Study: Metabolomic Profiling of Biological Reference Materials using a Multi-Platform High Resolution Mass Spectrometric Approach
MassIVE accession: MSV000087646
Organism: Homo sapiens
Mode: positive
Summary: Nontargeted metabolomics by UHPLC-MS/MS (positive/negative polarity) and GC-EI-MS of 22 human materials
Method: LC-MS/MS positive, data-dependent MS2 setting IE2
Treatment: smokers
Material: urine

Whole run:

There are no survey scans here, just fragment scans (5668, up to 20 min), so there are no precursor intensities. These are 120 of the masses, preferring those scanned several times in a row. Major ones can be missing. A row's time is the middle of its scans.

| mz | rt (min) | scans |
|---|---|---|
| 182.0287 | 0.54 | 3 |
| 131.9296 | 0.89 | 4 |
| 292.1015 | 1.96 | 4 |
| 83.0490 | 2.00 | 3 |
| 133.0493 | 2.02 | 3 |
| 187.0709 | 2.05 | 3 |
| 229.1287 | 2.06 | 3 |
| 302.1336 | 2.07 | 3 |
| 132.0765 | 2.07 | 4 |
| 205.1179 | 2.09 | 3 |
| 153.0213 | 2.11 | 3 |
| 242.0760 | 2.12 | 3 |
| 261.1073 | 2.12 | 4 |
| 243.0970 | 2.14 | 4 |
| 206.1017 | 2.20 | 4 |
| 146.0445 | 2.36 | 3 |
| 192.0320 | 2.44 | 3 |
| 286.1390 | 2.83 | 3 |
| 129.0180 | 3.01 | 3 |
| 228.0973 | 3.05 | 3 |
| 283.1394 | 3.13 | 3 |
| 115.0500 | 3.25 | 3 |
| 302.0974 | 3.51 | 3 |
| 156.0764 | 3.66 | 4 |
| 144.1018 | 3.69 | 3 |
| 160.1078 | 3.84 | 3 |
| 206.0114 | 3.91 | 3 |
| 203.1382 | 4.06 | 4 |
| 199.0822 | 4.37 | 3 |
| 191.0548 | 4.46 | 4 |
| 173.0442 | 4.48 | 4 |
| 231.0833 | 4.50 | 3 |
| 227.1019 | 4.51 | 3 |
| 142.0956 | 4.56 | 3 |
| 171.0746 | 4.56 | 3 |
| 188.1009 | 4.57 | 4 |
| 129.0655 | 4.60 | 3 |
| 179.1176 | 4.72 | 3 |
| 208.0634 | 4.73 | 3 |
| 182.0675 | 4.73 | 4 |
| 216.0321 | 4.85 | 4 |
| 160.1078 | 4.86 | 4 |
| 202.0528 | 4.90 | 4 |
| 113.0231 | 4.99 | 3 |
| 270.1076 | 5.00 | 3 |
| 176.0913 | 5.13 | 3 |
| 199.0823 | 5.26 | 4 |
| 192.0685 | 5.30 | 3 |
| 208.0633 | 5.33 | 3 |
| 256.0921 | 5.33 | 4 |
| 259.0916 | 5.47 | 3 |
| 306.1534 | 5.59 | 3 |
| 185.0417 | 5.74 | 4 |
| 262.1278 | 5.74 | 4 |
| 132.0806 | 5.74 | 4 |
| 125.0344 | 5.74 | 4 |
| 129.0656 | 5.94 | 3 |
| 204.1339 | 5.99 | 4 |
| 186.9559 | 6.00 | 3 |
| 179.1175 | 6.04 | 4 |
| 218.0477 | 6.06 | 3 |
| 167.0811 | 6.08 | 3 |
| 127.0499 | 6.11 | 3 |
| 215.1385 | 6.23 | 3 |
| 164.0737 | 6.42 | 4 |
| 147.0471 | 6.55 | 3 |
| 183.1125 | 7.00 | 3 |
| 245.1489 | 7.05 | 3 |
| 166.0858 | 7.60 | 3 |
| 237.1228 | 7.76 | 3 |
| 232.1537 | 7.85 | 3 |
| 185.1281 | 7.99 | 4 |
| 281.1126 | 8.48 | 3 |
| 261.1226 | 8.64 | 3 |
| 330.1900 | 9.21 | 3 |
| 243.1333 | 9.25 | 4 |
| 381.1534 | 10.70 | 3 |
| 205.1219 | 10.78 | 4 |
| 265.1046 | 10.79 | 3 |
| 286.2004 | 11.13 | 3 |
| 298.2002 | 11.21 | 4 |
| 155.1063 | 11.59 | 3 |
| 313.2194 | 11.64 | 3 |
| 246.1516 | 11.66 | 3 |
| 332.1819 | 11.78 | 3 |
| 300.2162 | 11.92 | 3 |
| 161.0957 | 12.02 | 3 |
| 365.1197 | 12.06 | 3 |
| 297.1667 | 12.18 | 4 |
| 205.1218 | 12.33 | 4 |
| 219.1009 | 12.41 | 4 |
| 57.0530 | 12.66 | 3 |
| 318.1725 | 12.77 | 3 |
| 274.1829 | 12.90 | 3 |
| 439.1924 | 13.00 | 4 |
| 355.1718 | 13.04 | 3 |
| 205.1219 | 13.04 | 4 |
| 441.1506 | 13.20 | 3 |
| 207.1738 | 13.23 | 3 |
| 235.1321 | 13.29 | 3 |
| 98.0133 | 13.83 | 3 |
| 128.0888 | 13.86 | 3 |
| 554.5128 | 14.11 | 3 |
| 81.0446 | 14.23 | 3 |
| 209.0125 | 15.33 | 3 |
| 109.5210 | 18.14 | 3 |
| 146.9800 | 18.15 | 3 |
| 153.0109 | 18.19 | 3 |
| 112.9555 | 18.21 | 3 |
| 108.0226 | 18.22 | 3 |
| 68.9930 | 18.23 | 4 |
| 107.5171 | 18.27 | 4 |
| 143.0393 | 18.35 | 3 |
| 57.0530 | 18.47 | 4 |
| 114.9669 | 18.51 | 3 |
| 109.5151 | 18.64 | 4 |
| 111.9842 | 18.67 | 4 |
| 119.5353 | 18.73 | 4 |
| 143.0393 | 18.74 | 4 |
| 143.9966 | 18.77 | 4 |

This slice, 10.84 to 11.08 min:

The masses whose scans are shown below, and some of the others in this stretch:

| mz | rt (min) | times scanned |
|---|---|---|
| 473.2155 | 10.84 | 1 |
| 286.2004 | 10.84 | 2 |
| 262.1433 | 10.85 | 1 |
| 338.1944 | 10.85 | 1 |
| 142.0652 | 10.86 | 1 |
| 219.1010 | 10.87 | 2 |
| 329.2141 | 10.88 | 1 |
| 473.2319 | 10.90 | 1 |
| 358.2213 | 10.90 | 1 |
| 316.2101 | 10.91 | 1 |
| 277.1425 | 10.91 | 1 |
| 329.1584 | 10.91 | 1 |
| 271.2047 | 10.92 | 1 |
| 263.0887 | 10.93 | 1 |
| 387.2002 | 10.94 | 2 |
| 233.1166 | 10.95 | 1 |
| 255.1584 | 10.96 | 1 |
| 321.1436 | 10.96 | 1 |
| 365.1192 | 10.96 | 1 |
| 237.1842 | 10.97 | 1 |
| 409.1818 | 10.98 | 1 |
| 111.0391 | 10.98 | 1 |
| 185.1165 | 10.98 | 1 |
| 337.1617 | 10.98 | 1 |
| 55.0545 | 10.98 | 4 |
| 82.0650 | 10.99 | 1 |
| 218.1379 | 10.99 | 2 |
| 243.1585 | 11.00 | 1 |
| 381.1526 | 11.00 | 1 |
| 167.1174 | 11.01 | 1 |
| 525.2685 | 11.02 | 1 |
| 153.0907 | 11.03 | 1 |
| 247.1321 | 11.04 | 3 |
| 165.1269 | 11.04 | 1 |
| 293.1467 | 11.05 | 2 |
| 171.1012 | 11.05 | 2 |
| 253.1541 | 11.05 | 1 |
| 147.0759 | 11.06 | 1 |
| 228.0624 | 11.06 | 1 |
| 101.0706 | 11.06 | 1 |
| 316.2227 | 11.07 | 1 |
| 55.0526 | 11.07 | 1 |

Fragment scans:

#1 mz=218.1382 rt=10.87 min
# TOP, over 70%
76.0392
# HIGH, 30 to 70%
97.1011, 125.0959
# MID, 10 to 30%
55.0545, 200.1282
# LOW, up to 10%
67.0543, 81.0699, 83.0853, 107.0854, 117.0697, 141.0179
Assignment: The ion is C10H20NO4+. Class: Carboxylic acids and derivatives.
Peaks: 200.1282: C10H18NO3+ loss of H2O | 125.0959: C8H13O+ loss of C2H7NO3 | 117.0697: C9H9+ | 107.0854: C8H11+ | 97.1011: C7H13+ loss of C3H7NO4 | 83.0853: C6H11+ loss of C4H9NO4 | 76.0392: C2H6NO2+ loss of C8H14O2 | 67.0543: C5H7+ loss of C5H13NO4 | 55.0545: C4H7+ loss of C6H13NO4

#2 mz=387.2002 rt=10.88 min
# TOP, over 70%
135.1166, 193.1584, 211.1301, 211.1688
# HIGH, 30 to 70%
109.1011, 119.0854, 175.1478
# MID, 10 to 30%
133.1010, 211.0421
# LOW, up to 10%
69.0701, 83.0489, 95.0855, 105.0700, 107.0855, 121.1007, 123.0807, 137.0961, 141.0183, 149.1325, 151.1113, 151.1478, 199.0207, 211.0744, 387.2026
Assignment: Ion C19H31O8+, likely [M+H]+ of C19H30O8; structure open.
Peaks: 387.2026: precursor | 211.1688: C13H23O2+ loss of C6H8O6 | 193.1584: C13H21O+ loss of C6H10O7 | 175.1478: C13H19+ | 151.1478: C11H19+ | 151.1113: C10H15O+ | 149.1325: C11H17+ | 137.0961: C9H13O+ | 135.1166: C10H15+ | 133.1010: C10H13+ | 123.0807: C8H11O+ | 121.1007: C9H13+ | 119.0854: C9H11+ | 109.1011: C8H13+ | 105.0700: C8H9+ | 95.0855: C7H11+

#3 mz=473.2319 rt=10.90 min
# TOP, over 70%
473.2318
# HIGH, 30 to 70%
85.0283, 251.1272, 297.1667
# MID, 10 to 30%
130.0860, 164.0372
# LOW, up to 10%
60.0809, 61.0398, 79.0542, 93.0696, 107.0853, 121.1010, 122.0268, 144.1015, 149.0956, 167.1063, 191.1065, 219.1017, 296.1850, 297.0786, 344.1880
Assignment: Best ion formula, uncertain: C22H37N2O7S+.
Ranked candidates for C22H36N2O7S [M+H]+: CCC=CCC=CC(CC(=O)OC(CC(=O)[O-])C[N+](C)(C)C)SCC(NC(C)=O)C(=O)O (in silico) (0.13) | not listed (0.87)
Peaks: 473.2318: precursor | 344.1880: C17H30NO4S+ loss of C5H7NO3 | 297.1667: C20H25S+ | 297.0786: C14H17O5S+ loss of C8H20N2O2 | 296.1850: C16H26NO4+ loss of C6H11NO3S | 251.1272: C14H19O4+ | 219.1017: C13H15O3+ | 191.1065: C12H15O2+ | 167.1063: C10H15O2+ | 164.0372: C5H10NO3S+ | 149.0956: C10H13O+ | 144.1015: C7H14NO2+ | 130.0860: C6H12NO2+ | 122.0268: C3H8NO2S+ | 121.1010: C9H13+ | 107.0853: C8H11+ | 93.0696: C7H9+ | 85.0283: C4H5O2+ | 79.0542: C6H7+ | 60.0809: C3H10N+

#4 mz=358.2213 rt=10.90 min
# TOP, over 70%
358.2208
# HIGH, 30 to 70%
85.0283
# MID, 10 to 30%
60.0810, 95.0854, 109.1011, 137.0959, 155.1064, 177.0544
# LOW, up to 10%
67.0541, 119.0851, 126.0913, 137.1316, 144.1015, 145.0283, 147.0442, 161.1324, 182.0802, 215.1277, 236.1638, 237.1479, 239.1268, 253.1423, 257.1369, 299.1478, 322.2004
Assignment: [M+H]+ of CAR 11:2;O2, C18H31NO6 (rule-based lipid annotation).
Peaks: 358.2208: precursor | 253.1423: C14H21O4+ loss of C4H11NO2 | 239.1268: C13H19O4+ loss of C5H13NO2 | 237.1479: C14H21O3+ loss of C4H11NO3 | 236.1638: C14H22NO2+ loss of C4H10O4 | 182.0802: C9H12NO3+ loss of C9H20O3 | 177.0544: C10H9O3+ | 161.1324: C12H17+ loss of C6H15NO6 | 155.1064: C9H15O2+ | 145.0283: C9H5O2+ | 144.1015: C7H14NO2+ | 137.0959: C9H13O+ | 126.0913: C7H12NO+ | 119.0851: C9H11+ | 109.1011: C8H13+ | 95.0854: C7H11+ | 85.0283: C4H5O2+ | 67.0541: C5H7+ | 60.0810: C3H10N+

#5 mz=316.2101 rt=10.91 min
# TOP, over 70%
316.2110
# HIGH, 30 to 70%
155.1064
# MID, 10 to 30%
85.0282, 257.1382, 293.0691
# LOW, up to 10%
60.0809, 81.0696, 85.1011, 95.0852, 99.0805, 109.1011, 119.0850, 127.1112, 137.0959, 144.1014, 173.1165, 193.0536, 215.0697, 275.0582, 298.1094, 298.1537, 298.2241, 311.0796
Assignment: Fragments are those of a acylcarnitine. Mass fits CAR 9:1;O, C16H29NO5, as [M+H]+. The places of the oxygens and of any double bond are not determined.
Peaks: 316.2110: precursor | 257.1382: C13H21O5+ loss of C3H9N | 173.1165: C9H17O3+ loss of C7H13NO2 | 155.1064: C9H15O2+ loss of C7H15NO3 | 144.1014: C7H14NO2+ loss of C9H16O3 | 137.0959: C9H13O+ loss of C7H17NO4 | 127.1112: C8H15O+ loss of C8H15NO4 | 109.1011: C8H13+ | 99.0805: C6H11O+ | 95.0852: C7H11+ | 85.1011: C6H13+ | 85.0282: C4H5O2+ | 81.0696: C6H9+ | 60.0809: C3H10N+

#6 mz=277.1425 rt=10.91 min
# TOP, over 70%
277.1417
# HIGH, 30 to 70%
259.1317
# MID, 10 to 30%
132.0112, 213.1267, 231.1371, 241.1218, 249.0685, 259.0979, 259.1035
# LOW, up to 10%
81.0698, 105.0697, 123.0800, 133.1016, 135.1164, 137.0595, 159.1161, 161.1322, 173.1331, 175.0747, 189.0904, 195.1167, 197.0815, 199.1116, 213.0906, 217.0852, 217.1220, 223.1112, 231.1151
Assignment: The ion is C16H21O4+.
Peaks: 277.1417: precursor | 259.1317: C16H19O3+ loss of H2O | 241.1218: C16H17O2+ loss of 2 H2O | 231.1371: C15H19O2+ loss of CH2O2 | 223.1112: C16H15O+ loss of 3 H2O | 217.1220: C14H17O2+ loss of C2H4O2 | 217.0852: C13H13O3+ loss of C3H8O | 213.1267: C15H17O+ loss of CH2O2 + H2O | 213.0906: C14H13O2+ | 199.1116: C14H15O+ loss of C2H6O3 | 195.1167: C15H15+ | 189.0904: C12H13O2+ loss of C4H8O2 | 175.0747: C11H11O2+ loss of C5H10O2 | 173.1331: C13H17+ loss of C3H4O4 | 161.1322: C12H17+ loss of C4H4O4 | 159.1161: C12H15+ loss of C4H6O4 | 137.0595: C8H9O2+ loss of C8H12O2 | 135.1164: C10H15+ loss of C6H6O4 | 133.1016: C10H13+ loss of C6H8O4 | 123.0800: C8H11O+ loss of C8H10O3 | 105.0697: C8H9+ loss of C8H12O4 | 81.0698: C6H9+ loss of C10H12O4

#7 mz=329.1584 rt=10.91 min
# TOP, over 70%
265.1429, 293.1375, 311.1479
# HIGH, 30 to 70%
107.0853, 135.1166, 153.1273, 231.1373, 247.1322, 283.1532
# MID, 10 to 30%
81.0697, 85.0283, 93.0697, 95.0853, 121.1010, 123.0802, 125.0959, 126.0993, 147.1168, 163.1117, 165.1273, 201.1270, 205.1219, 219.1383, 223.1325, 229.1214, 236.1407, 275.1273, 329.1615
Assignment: The ion is C16H25O7+.
Peaks: 329.1615: precursor | 311.1479: C16H23O6+ loss of H2O | 293.1375: C16H21O5+ loss of 2 H2O | 283.1532: C15H23O5+ loss of CH2O2 | 275.1273: C16H19O4+ loss of 3 H2O | 265.1429: C15H21O4+ loss of CH2O2 + H2O | 247.1322: C15H19O3+ | 236.1407: C14H20O3+• | 231.1373: C15H19O2+ | 229.1214: C15H17O2+ | 223.1325: C13H19O3+ loss of C3H6O4 | 219.1383: C14H19O2+ loss of C2H6O5 | 205.1219: C13H17O2+ loss of C3H8O5 | 201.1270: C14H17O+ | 165.1273: C11H17O+ loss of C5H8O6 | 163.1117: C11H15O+ loss of C5H10O6 | 153.1273: C10H17O+ loss of C6H8O6 | 147.1168: C11H15+ loss of C5H10O7 | 135.1166: C10H15+ loss of C6H10O7 | 125.0959: C8H13O+ | 123.0802: C8H11O+ | 121.1010: C9H13+ | 107.0853: C8H11+ | 95.0853: C7H11+ | 93.0697: C7H9+ | 85.0283: C4H5O2+ | 81.0697: C6H9+

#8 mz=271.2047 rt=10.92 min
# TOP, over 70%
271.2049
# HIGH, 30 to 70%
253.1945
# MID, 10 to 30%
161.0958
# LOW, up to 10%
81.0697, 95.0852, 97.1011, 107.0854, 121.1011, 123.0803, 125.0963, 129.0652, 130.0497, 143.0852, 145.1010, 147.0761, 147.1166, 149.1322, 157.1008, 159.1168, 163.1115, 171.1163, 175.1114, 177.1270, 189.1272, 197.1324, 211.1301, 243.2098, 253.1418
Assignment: The ion is C19H27O+. Class: Steroids and steroid derivatives.
Peaks: 271.2049: precursor | 253.1945: C19H25+ loss of H2O | 243.2098: C18H27+ loss of CO | 189.1272: C13H17O+ loss of C6H10 | 177.1270: C12H17O+ loss of C7H10 | 175.1114: C12H15O+ loss of C7H12 | 171.1163: C13H15+ loss of C6H12O | 163.1115: C11H15O+ loss of C8H12 | 161.0958: C11H13O+ loss of C8H14 | 159.1168: C12H15+ loss of C7H12O | 157.1008: C12H13+ loss of C7H14O | 149.1322: C11H17+ loss of C8H10O | 147.1166: C11H15+ loss of C8H12O | 145.1010: C11H13+ loss of C8H14O | 125.0963: C8H13O+ loss of C11H14 | 123.0803: C8H11O+ loss of C11H16 | 121.1011: C9H13+ loss of C10H14O | 97.1011: C7H13+ loss of C12H14O | 95.0852: C7H11+ loss of C12H16O | 81.0697: C6H9+ loss of C13H18O

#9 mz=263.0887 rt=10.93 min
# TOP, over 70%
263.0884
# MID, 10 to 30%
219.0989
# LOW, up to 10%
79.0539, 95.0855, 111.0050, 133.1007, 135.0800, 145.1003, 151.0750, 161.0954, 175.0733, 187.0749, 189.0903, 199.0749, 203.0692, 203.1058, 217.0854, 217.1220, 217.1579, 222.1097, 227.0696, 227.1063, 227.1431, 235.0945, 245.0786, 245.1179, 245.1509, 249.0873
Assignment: The ion is C12H16NaO5+.
Peaks: 263.0884: precursor | 245.0786: C12H14NaO4+ loss of H2O | 235.0945: C11H16NaO4+ loss of CO | 219.0989: C11H16NaO3+ loss of CO2 | 203.0692: C12H11O3+ | 189.0903: C12H13O2+ | 187.0749: C12H11O2+ | 175.0733: C9H12NaO2+ loss of C3H4O3 | 161.0954: C11H13O+ loss of CH3NaO4 | 151.0750: C9H11O2+ loss of C3H5NaO3 | 145.1003: C11H13+ loss of CH3NaO5 | 135.0800: C9H11O+ loss of C3H5NaO4 | 133.1007: C10H13+ loss of C2H3NaO5 | 111.0050: C3H4NaO3+ loss of C9H12O2 | 95.0855: C7H11+ loss of C5H5NaO5 | 79.0539: C6H7+ loss of C6H9NaO5

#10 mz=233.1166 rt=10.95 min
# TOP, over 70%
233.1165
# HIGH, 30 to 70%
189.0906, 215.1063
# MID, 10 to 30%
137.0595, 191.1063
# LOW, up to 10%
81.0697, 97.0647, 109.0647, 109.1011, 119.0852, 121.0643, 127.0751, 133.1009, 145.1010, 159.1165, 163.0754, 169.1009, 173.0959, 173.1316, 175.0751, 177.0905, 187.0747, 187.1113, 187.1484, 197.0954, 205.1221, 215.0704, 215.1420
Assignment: The ion is C14H17O3+.
Peaks: 233.1165: precursor | 215.1063: C14H15O2+ loss of H2O | 205.1221: C13H17O2+ loss of CO | 191.1063: C12H15O2+ loss of C2H2O | 189.0906: C12H13O2+ loss of C2H4O | 187.1113: C13H15O+ loss of CH2O2 | 177.0905: C11H13O2+ loss of C3H4O | 175.0751: C11H11O2+ loss of C3H6O | 173.0959: C12H13O+ loss of C2H4O2 | 169.1009: C13H13+ loss of CH2O2 + H2O | 163.0754: C10H11O2+ loss of C4H6O | 159.1165: C12H15+ loss of C2H2O3 | 145.1010: C11H13+ loss of C3H4O3 | 137.0595: C8H9O2+ loss of C6H8O | 133.1009: C10H13+ loss of C4H4O3 | 127.0751: C7H11O2+ loss of C7H6O | 109.1011: C8H13+ loss of C6H4O3 | 109.0647: C7H9O+ loss of C7H8O2 | 97.0647: C6H9O+ loss of C8H8O2 | 81.0697: C6H9+ loss of C8H8O3

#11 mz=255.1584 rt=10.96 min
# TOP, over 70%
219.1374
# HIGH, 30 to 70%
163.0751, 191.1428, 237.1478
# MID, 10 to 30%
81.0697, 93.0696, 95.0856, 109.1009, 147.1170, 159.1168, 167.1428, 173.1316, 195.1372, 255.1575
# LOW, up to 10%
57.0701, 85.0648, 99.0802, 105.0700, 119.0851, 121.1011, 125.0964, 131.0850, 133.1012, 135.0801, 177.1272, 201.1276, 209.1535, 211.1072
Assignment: The ion is C14H23O4+.
Peaks: 255.1575: precursor | 237.1478: C14H21O3+ loss of H2O | 219.1374: C14H19O2+ loss of 2 H2O | 209.1535: C13H21O2+ loss of CH2O2 | 201.1276: C14H17O+ loss of 3 H2O | 195.1372: C12H19O2+ loss of C2H4O2 | 191.1428: C13H19O+ loss of CH2O2 + H2O | 177.1272: C12H17O+ loss of C2H6O3 | 173.1316: C13H17+ | 167.1428: C11H19O+ loss of C3H4O3 | 159.1168: C12H15+ | 147.1170: C11H15+ loss of C3H8O4 | 135.0801: C9H11O+ loss of C5H12O3 | 133.1012: C10H13+ loss of C4H10O4 | 131.0850: C10H11+ | 125.0964: C8H13O+ loss of C6H10O3 | 121.1011: C9H13+ loss of C5H10O4 | 119.0851: C9H11+ loss of C5H12O4 | 109.1009: C8H13+ loss of C6H10O4 | 105.0700: C8H9+ loss of C6H14O4 | 99.0802: C6H11O+ loss of C8H12O3 | 95.0856: C7H11+ loss of C7H12O4 | 93.0696: C7H9+ loss of C7H14O4 | 85.0648: C5H9O+ loss of C9H14O3 | 81.0697: C6H9+ loss of C8H14O4 | 57.0701: C4H9+ loss of C10H14O4

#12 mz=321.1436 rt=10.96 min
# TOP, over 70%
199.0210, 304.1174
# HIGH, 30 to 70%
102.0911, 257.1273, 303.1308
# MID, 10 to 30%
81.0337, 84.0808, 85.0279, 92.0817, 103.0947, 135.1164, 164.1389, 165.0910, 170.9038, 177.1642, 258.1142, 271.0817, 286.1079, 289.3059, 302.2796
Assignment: Best ion formula, uncertain: C16H21N2O5+.
Peaks: 304.1174: C16H18NO5+ loss of NH3 | 286.1079: C16H16NO4+ loss of H2O + NH3 | 257.1273: C15H17N2O2+ loss of CH2O2 + H2O | 177.1642: C13H21+ loss of C3N2O5 | 165.0910: C10H13O2+ loss of C6H8N2O3 | 135.1164: C10H15+ loss of C6H6N2O5 | 102.0911: C5H12NO+ | 85.0279: C4H5O2+ | 84.0808: C5H10N+ | 81.0337: C5H5O+

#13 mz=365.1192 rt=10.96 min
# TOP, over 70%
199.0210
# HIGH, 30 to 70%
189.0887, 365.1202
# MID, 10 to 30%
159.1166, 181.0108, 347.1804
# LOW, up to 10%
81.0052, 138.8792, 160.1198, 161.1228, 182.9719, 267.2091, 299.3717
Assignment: Ion C16H22NaO8+, likely [M+Na]+ of C16H22O8; structure open.
Peaks: 365.1202: precursor | 199.0210: C6H8NaO6+ loss of C10H14O2 | 189.0887: C10H14NaO2+ loss of C6H8O6 | 181.0108: C6H6NaO5+ loss of C10H16O3 | 159.1166: C12H15+

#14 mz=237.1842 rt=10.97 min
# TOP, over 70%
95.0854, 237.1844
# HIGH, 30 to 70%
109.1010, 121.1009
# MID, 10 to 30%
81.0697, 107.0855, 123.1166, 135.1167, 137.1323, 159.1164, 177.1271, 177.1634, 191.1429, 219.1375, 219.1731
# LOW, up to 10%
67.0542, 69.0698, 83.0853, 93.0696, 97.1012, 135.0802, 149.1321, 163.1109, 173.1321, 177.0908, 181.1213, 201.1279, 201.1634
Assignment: The ion is C15H25O2+.
Peaks: 237.1844: precursor | 219.1731: C15H23O+ loss of H2O | 201.1634: C15H21+ loss of 2 H2O | 191.1429: C13H19O+ loss of C2H6O | 181.1213: C11H17O2+ loss of C4H8 | 177.1634: C13H21+ loss of C2H4O2 | 177.1271: C12H17O+ loss of C3H8O | 173.1321: C13H17+ | 163.1109: C11H15O+ loss of C4H10O | 159.1164: C12H15+ | 149.1321: C11H17+ loss of C4H8O2 | 137.1323: C10H17+ loss of C5H8O2 | 135.1167: C10H15+ loss of C5H10O2 | 135.0802: C9H11O+ loss of C6H14O | 123.1166: C9H15+ loss of C6H10O2 | 121.1009: C9H13+ loss of C6H12O2 | 109.1010: C8H13+ loss of C7H12O2 | 107.0855: C8H11+ loss of C7H14O2 | 97.1012: C7H13+ loss of C8H12O2 | 95.0854: C7H11+ loss of C8H14O2 | 93.0696: C7H9+ loss of C8H16O2 | 83.0853: C6H11+ loss of C9H14O2 | 81.0697: C6H9+ loss of C9H16O2 | 69.0698: C5H9+ loss of C10H16O2 | 67.0542: C5H7+ loss of C10H18O2

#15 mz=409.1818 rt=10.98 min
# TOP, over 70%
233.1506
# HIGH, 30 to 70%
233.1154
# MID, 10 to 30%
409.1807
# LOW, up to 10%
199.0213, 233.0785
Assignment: Appears at about the same time as scan 2, and together they fit one molecule, C19H30O8, as [M+H]+ there and [M+Na]+ here. That would make the ion C19H30NaO8+.
Peaks: 409.1807: precursor | 233.1506: C13H22NaO2+ loss of C6H8O6 | 233.1154: C12H18NaO3+ loss of C7H12O5 | 199.0213: C6H8NaO6+

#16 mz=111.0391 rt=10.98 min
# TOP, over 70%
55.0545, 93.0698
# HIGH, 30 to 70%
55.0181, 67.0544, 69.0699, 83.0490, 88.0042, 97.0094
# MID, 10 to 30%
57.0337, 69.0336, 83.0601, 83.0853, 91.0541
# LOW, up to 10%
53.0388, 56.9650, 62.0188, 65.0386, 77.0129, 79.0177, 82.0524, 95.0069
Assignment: No confident formula. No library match.

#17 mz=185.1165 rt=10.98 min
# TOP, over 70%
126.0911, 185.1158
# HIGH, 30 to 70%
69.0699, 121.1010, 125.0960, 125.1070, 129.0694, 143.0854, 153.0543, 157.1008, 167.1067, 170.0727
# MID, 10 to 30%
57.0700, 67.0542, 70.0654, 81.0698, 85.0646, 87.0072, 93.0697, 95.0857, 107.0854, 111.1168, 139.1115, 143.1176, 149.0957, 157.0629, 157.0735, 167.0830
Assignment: Precursor loses H2O to 167.1067, CH2O2 to 139.1115, C2H4O2 to 125.0960, CH2O2 + H2O to 121.1010. Fragments with one fitting formula: 167.1067 C10H15O2+, 143.1176 C7H15N2O+, 139.1115 C9H15O+, 126.0911 C7H12NO+, 125.1070 C7H13N2+, 125.0960 C8H13O+, 121.1010 C9H13+, 111.1168 C8H15+, 107.0854 C8H11+, 95.0857 C7H11+, 93.0697 C7H9+, 87.0072 C3H3O3+, 85.0646 C5H9O+, 81.0698 C6H9+, 69.0699 C5H9+, 67.0542 C5H7+, 57.0700 C4H9+. No confident formula. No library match.

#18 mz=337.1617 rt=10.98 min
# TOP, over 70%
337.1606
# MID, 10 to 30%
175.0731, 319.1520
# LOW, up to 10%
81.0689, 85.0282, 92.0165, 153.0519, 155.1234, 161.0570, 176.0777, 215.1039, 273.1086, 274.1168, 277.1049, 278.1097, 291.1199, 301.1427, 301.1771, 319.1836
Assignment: Best ion formula, uncertain: C16H26NaO6+.
Peaks: 337.1606: precursor | 319.1520: C16H24NaO5+ loss of H2O | 291.1199: C14H20NaO5+ loss of C2H6O | 277.1049: C13H18NaO5+ loss of C3H8O | 215.1039: C12H16NaO2+ loss of C4H10O4 | 175.0731: C9H12NaO2+ loss of C7H14O4 | 161.0570: C8H10NaO2+ loss of C8H16O4 | 153.0519: C6H10NaO3+ loss of C10H16O3 | 85.0282: C4H5O2+ | 81.0689: C6H9+

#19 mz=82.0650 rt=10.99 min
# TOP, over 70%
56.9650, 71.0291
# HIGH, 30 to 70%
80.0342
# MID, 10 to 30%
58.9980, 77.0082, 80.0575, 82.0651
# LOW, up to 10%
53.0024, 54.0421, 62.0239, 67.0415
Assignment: The ion is C5H8N+. This ion alone may not settle the call. Some main peaks are unassigned, so the spectrum may be mixed.

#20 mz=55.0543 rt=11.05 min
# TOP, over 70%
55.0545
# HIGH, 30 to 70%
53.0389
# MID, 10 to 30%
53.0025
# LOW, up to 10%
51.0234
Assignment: The ion is C4H7+. Possibly formed in the source.

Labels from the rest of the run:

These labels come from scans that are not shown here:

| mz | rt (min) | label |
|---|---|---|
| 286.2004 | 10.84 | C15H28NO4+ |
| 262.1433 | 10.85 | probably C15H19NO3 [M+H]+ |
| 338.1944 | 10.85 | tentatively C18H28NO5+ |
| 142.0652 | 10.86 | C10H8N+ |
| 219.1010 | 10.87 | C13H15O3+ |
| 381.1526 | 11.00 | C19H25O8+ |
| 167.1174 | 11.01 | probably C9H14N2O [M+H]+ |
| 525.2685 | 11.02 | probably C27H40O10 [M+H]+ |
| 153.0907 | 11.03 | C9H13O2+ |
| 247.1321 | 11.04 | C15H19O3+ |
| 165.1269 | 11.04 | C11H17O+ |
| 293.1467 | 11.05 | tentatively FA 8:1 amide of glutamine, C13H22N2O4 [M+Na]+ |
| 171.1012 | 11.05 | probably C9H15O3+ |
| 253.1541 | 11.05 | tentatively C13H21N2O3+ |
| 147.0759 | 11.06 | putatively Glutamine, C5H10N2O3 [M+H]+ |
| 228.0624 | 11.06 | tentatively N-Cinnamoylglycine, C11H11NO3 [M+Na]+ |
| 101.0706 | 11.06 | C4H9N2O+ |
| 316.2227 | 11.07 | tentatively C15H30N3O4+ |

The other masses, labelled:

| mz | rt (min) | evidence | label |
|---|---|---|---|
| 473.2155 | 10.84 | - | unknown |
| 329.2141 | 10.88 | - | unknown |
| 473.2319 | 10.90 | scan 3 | tentatively C22H37N2O7S+ |
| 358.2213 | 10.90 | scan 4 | CAR 11:2;O2, C18H31NO6 [M+H]+ |
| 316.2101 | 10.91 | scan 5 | CAR 9:1;O, C16H29NO5 [M+H]+ |
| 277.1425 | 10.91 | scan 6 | C16H21O4+ |
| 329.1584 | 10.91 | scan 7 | C16H25O7+ |
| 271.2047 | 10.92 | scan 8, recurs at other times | C19H27O+ (perhaps background, or a peak's tail) |
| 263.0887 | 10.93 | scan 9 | C12H16NaO5+ |
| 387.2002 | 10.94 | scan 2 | probably C19H30O8 [M+H]+ |
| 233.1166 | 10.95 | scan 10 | C14H17O3+ |
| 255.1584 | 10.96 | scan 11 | C14H23O4+ |
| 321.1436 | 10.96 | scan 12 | tentatively C16H21N2O5+ |
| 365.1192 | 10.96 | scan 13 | probably C16H22O8 [M+Na]+ |
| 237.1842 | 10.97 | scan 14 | C15H25O2+ |
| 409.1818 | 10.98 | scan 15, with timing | probably [M+Na]+ of the molecule that gives 387.2002 (C19H30O8) |
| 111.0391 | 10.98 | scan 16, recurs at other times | unknown (perhaps background, or a peak's tail) |
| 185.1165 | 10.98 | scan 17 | unknown |
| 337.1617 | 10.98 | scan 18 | tentatively C16H26NaO6+ |
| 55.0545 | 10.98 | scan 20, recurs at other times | probably C4H7+ (perhaps background, or a peak's tail) |
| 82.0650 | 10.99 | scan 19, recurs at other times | probably C5H8N+ (the spectrum may be mixed) (perhaps background, or a peak's tail) |
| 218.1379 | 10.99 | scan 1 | C10H20NO4+ |
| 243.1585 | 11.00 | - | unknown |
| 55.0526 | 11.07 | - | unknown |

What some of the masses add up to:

- At 10.94 min, 2 masses probably come from one molecule, C19H30O8: 387.2002 [M+H]+ and 409.1818 [M+Na]+.